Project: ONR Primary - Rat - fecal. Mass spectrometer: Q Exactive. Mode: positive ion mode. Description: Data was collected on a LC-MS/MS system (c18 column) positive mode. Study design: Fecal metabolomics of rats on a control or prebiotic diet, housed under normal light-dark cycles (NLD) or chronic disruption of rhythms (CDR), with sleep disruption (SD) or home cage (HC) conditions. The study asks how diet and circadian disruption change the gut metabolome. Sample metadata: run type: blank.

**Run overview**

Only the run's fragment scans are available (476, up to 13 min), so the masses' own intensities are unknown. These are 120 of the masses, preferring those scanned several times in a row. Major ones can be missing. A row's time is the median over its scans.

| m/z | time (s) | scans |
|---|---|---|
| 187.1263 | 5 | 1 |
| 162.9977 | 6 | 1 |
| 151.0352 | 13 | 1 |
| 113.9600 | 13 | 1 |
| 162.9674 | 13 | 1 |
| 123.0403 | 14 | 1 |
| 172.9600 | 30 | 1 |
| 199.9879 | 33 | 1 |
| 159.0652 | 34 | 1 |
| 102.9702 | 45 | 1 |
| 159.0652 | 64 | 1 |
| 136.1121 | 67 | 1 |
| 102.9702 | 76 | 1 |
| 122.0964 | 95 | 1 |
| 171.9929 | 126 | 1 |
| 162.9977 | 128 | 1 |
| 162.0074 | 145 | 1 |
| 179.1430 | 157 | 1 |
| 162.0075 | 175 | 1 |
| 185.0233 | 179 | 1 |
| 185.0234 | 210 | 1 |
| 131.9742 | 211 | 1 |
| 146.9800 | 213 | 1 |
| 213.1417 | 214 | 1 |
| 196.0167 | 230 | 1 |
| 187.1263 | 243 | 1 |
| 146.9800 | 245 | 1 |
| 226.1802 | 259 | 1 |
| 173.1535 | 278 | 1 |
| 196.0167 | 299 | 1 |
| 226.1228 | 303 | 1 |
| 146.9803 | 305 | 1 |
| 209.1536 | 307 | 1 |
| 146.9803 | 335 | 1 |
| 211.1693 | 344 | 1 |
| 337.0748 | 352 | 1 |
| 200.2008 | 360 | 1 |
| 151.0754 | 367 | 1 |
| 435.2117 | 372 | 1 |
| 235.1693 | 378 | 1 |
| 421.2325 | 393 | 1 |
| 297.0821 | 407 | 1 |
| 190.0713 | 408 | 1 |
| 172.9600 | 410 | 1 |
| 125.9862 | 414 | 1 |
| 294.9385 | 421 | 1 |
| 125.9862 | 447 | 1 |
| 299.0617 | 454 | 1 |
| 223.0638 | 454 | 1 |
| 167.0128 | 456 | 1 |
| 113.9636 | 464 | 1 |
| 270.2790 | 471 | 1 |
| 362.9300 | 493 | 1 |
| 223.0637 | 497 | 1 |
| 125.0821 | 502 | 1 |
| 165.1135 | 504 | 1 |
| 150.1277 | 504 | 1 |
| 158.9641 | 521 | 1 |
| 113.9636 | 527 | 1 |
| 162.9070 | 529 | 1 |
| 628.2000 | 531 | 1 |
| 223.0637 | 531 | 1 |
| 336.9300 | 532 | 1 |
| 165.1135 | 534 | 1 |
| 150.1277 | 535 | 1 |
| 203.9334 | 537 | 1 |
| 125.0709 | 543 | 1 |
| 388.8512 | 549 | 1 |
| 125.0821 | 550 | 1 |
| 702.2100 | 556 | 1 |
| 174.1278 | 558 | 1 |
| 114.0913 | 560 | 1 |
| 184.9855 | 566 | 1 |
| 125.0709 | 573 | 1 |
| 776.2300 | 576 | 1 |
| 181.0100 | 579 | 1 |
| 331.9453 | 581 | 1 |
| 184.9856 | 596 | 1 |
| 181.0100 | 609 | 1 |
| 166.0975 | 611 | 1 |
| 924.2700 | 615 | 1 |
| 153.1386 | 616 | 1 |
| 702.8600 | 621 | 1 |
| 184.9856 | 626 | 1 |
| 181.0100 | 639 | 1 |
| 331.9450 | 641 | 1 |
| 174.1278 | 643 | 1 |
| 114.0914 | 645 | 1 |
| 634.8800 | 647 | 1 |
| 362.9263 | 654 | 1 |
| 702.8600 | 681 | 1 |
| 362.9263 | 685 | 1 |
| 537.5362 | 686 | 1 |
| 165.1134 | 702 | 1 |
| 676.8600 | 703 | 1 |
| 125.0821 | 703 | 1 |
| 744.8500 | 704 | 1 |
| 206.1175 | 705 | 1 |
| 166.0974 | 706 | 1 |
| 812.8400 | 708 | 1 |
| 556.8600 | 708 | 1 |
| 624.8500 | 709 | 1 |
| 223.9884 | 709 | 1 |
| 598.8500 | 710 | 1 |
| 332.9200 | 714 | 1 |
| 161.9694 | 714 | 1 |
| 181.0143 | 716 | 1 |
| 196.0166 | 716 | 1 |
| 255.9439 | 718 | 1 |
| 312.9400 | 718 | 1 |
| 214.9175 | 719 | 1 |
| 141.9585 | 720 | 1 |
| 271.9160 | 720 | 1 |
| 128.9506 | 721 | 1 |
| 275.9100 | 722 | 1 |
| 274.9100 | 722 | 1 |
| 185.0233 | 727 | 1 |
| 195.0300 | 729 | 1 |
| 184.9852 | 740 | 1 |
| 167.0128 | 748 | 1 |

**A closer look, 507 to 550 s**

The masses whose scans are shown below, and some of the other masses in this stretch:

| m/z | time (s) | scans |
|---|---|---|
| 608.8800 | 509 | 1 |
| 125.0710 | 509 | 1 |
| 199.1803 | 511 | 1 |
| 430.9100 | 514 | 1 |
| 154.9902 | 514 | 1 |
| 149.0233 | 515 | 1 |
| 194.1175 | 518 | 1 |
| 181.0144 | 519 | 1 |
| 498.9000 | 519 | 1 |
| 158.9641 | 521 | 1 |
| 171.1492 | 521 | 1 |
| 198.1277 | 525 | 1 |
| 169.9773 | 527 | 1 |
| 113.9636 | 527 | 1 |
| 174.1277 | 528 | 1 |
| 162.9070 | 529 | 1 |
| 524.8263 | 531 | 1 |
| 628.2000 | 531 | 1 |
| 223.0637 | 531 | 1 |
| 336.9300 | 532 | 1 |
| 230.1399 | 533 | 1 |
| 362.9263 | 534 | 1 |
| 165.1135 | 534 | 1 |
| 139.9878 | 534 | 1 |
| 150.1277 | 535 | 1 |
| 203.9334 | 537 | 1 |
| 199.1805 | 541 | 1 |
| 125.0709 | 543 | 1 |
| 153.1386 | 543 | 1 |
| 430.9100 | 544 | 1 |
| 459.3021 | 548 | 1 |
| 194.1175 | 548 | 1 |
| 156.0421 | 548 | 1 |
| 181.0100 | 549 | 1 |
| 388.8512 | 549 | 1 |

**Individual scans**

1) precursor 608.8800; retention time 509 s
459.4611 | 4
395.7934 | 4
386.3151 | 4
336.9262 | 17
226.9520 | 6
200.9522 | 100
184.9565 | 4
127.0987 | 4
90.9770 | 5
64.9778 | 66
Likely inorganic or metal-containing ion.

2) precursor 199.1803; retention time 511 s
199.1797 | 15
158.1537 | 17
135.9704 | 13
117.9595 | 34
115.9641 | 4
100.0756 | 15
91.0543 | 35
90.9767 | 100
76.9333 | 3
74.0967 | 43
Tentative composition C11H23N2O+. Some main peaks are unassigned, so the spectrum may be mixed.

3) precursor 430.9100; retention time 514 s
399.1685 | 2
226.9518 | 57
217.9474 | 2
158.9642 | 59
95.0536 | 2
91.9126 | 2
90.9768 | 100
Likely salt cluster ion.

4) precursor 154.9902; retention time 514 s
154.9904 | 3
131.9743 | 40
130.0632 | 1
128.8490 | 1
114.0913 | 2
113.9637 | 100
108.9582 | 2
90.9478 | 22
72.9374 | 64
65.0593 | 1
Likely inorganic or metal-containing ion.

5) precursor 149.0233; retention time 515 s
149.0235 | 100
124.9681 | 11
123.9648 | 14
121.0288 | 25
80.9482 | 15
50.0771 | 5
Ion formula C8H5O3+; adduct and structure open.

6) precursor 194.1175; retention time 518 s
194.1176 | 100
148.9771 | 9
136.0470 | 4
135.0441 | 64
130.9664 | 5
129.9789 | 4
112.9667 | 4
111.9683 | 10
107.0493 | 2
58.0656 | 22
Ion C11H16NO2+, likely [M]+ of C11H16NO2; structure open.
Candidates for C11H16NO2 [M]+, with the chance of each: (4-carboxyphenyl)methyl-trimethylazanium, C[N+](C)(C)Cc1ccc(C(=O)O)cc1, p=0.53; other, p=0.47
Peaks: 58.0656 C3H8N+ (loss of C8H8O2); 135.0441 C8H7O2+ (loss of C3H9N); 194.1176 precursor

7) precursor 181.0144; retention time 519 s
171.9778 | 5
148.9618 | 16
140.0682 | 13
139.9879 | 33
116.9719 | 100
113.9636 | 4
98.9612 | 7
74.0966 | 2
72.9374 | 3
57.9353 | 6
Likely inorganic or metal-containing ion.

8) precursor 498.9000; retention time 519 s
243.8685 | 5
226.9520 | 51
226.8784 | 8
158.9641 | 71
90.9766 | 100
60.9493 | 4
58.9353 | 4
Likely salt cluster ion.

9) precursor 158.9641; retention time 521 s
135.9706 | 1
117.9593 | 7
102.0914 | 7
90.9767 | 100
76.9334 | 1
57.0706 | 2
Likely salt cluster ion.

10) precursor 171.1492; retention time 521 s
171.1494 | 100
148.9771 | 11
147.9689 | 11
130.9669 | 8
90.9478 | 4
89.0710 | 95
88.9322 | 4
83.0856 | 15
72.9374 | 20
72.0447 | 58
[M+H]+ of C9H18N2O; best candidate, uncertain: 3-Cyclohexyl-1,1-dimethylurea, CN(C)C(=O)NC1CCCCC1.
Candidates for C9H18N2O [M+H]+, with the chance of each: 3-Cyclohexyl-1,1-dimethylurea, CN(C)C(=O)NC1CCCCC1, p=0.59; other, p=0.41
Peaks: 72.0447 C3H6NO+ (loss of C6H13N); 83.0856 C6H11+ (loss of C3H8N2O); 89.0710 C3H9N2O+ (loss of C6H10); 171.1494 precursor

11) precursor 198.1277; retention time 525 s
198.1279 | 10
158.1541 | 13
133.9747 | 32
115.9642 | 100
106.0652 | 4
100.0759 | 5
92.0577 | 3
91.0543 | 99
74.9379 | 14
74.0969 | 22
Ion formula C14H16N+; adduct and structure open. Some main peaks are unassigned, so the spectrum may be mixed.

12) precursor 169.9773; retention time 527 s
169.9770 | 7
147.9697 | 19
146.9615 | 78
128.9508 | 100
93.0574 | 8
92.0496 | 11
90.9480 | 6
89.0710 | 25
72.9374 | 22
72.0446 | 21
Likely inorganic or metal-containing ion.

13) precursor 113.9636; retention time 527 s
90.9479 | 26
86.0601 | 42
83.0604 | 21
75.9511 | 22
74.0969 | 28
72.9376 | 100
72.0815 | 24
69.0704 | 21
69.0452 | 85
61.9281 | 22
Probably not a sample metabolite as such: iron adduct ion, FeC2H4NO+. A better scan would help confirm this.

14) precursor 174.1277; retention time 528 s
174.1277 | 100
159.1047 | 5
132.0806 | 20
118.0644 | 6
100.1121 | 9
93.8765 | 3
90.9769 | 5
[M+H]+ of C12H15N; a weak lead is 2,2,4-Trimethyl-1,2-dihydroquinoline, CC1=CC(C)(C)Nc2ccccc21 or something close to it.
Candidates for C12H15N [M+H]+, with the chance of each: 2,2,4-Trimethyl-1,2-dihydroquinoline, CC1=CC(C)(C)Nc2ccccc21, p=0.38; other, p=0.62
Peaks: 118.0644 C8H8N+ (loss of C4H8); 132.0806 C9H10N+ (loss of C3H6); 159.1047 C11H13N+•; 174.1277 precursor

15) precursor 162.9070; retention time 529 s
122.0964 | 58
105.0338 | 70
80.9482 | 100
Likely inorganic or metal-containing ion. A better scan would help confirm this.

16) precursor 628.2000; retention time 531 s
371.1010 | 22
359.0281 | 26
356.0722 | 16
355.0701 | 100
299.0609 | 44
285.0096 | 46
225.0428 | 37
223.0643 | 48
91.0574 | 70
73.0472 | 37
Likely siloxane background ion.

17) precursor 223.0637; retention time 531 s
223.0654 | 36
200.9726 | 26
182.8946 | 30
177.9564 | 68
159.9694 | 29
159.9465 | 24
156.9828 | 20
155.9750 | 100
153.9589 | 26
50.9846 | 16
Likely inorganic or metal-containing ion.

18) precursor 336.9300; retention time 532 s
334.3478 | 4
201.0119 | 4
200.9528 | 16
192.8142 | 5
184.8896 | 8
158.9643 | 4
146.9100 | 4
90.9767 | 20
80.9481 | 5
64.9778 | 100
Likely inorganic or metal-containing ion.

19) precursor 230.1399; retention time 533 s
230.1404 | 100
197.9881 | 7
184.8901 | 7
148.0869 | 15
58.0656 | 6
Ion C12H16N5+, likely [M+H]+ of C12H15N5; structure open.
Peaks: 58.0656 C3H8N+ (loss of C9H8N4); 148.0869 C8H10N3+ (loss of C4H6N2); 230.1404 precursor

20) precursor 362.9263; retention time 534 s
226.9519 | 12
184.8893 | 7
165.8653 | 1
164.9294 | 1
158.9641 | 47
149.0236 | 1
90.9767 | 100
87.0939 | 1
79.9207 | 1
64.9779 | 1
Likely salt cluster ion.

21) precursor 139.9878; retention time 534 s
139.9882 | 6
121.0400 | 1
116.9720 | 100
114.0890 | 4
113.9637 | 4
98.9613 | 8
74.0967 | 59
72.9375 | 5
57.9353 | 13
Likely inorganic or metal-containing ion. A better scan would help confirm this.

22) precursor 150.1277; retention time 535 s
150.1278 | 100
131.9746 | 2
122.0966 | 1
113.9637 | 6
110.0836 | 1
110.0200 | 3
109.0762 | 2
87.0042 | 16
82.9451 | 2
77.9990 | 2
Tentative composition C10H16N+.

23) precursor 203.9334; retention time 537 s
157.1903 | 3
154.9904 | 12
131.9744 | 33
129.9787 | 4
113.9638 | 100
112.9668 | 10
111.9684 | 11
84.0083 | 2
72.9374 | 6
Likely inorganic or metal-containing ion.

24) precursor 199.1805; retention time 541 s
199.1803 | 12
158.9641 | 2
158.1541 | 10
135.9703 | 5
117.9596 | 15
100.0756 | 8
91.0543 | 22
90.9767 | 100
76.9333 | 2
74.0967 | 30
Tentative composition C11H23N2O+. Some main peaks are unassigned, so the spectrum may be mixed.

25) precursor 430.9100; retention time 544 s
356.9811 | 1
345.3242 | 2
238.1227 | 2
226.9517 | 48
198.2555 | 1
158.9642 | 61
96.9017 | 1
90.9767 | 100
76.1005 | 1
Likely salt cluster ion.

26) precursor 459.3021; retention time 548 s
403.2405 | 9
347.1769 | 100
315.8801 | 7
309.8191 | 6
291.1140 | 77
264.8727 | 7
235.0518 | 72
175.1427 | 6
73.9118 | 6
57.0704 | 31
Ion C28H44O3P+, likely [M+H]+ of C28H43O3P; structure open. Class: Benzene and substituted derivatives.
Candidates for C28H43O3P [M+H]+, with the chance of each: bis(2,4-ditert-butylphenyl) hydrogen phosphite, CC(C)(C)c1ccc(OP(O)Oc2ccc(C(C)(C)C)cc2C(C)(C)C)c(C(C)(C)C)c1, p=0.49; bis(3,5-ditert-butylphenyl) hydrogen phosphite, CC(C)(C)c1cc(OP(O)Oc2cc(C(C)(C)C)cc(C(C)(C)C)c2)cc(C(C)(C)C)c1, p=0.03; bis(3,4-ditert-butylphenyl) hydrogen phosphite, CC(C)(C)c1ccc(OP(O)Oc2ccc(C(C)(C)C)c(C(C)(C)C)c2)cc1C(C)(C)C, p=0.03; other, p=0.45
Peaks: 57.0704 C4H9+; 235.0518 C12H12O3P+; 291.1140 C16H20O3P+ (loss of C12H24); 347.1769 C20H28O3P+ (loss of C8H16); 403.2405 C24H36O3P+ (loss of C4H8)

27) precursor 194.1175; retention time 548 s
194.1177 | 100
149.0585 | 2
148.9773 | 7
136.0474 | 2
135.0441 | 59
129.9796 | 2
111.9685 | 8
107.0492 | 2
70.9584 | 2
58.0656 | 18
Ion C11H16NO2+, likely [M+H]+ of C11H15NO2; structure open. A better scan would help confirm this.
Candidates for C11H15NO2 [M+H]+, with the chance of each: Butyl 4-aminobenzoate, CCCCOC(=O)c1ccc(N)cc1, p=0.29; pentyl pyridine-4-carboxylate, CCCCCOC(=O)c1ccncc1, p=0.04; other, p=0.67
Peaks: 58.0656 C3H8N+ (loss of C8H8O2); 135.0441 C8H7O2+ (loss of C3H9N); 194.1177 precursor

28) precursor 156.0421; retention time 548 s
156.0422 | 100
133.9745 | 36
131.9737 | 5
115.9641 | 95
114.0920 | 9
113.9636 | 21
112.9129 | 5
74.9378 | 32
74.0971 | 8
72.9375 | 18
Likely inorganic or metal-containing ion.

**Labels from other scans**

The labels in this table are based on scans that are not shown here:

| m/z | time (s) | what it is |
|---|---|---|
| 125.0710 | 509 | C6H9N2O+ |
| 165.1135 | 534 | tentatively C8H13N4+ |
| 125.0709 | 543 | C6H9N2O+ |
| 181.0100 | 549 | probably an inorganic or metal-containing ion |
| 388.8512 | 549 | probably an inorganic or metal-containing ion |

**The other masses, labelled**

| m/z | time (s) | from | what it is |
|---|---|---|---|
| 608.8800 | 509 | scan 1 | probably an inorganic or metal-containing ion |
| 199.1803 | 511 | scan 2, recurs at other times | tentatively C11H23N2O+ (the spectrum may be mixed) (perhaps background, or a peak's tail) |
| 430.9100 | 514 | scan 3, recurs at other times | probably a salt cluster ion (perhaps background, or a peak's tail) |
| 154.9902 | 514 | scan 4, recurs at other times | probably an inorganic or metal-containing ion (perhaps background, or a peak's tail) |
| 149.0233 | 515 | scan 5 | probably C8H5O3+ |
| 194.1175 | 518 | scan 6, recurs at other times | probably C11H16NO2 [M]+ (perhaps background, or a peak's tail) |
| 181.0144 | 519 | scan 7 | probably an inorganic or metal-containing ion |
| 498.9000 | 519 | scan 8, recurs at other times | probably a salt cluster ion (perhaps background, or a peak's tail) |
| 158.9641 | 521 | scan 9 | probably a salt cluster ion |
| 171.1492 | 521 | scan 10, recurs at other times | tentatively 3-Cyclohexyl-1,1-dimethylurea, C9H18N2O [M+H]+ (perhaps background, or a peak's tail) |
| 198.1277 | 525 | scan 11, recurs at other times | probably C14H16N+ (the spectrum may be mixed) (perhaps background, or a peak's tail) |
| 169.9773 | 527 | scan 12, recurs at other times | probably an inorganic or metal-containing ion (perhaps background, or a peak's tail) |
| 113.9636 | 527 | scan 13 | probably an iron adduct ion |
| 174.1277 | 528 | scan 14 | tentatively 2,2,4-Trimethyl-1,2-dihydroquinoline or an isomer, C12H15N [M+H]+, usually a lab contaminant |
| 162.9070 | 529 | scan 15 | probably an inorganic or metal-containing ion |
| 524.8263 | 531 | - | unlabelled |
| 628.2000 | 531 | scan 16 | probably a siloxane background ion |
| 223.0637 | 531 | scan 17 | probably an inorganic or metal-containing ion |
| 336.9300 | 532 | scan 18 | probably an inorganic or metal-containing ion |
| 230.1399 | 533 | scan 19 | probably C12H15N5 [M+H]+ |
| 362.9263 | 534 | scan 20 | probably a salt cluster ion |
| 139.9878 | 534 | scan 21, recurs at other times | probably an inorganic or metal-containing ion (perhaps background, or a peak's tail) |
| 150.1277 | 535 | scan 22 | tentatively C10H16N+ |
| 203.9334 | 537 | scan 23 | probably an inorganic or metal-containing ion |
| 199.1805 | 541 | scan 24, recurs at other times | tentatively C11H23N2O+ (the spectrum may be mixed) (perhaps background, or a peak's tail) |
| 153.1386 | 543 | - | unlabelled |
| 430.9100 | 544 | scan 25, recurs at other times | probably a salt cluster ion (perhaps background, or a peak's tail) |
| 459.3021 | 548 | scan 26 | probably C28H43O3P [M+H]+ |
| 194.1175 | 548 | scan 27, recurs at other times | probably C11H15NO2 [M+H]+ (perhaps background, or a peak's tail) |
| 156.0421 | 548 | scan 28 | probably an inorganic or metal-containing ion |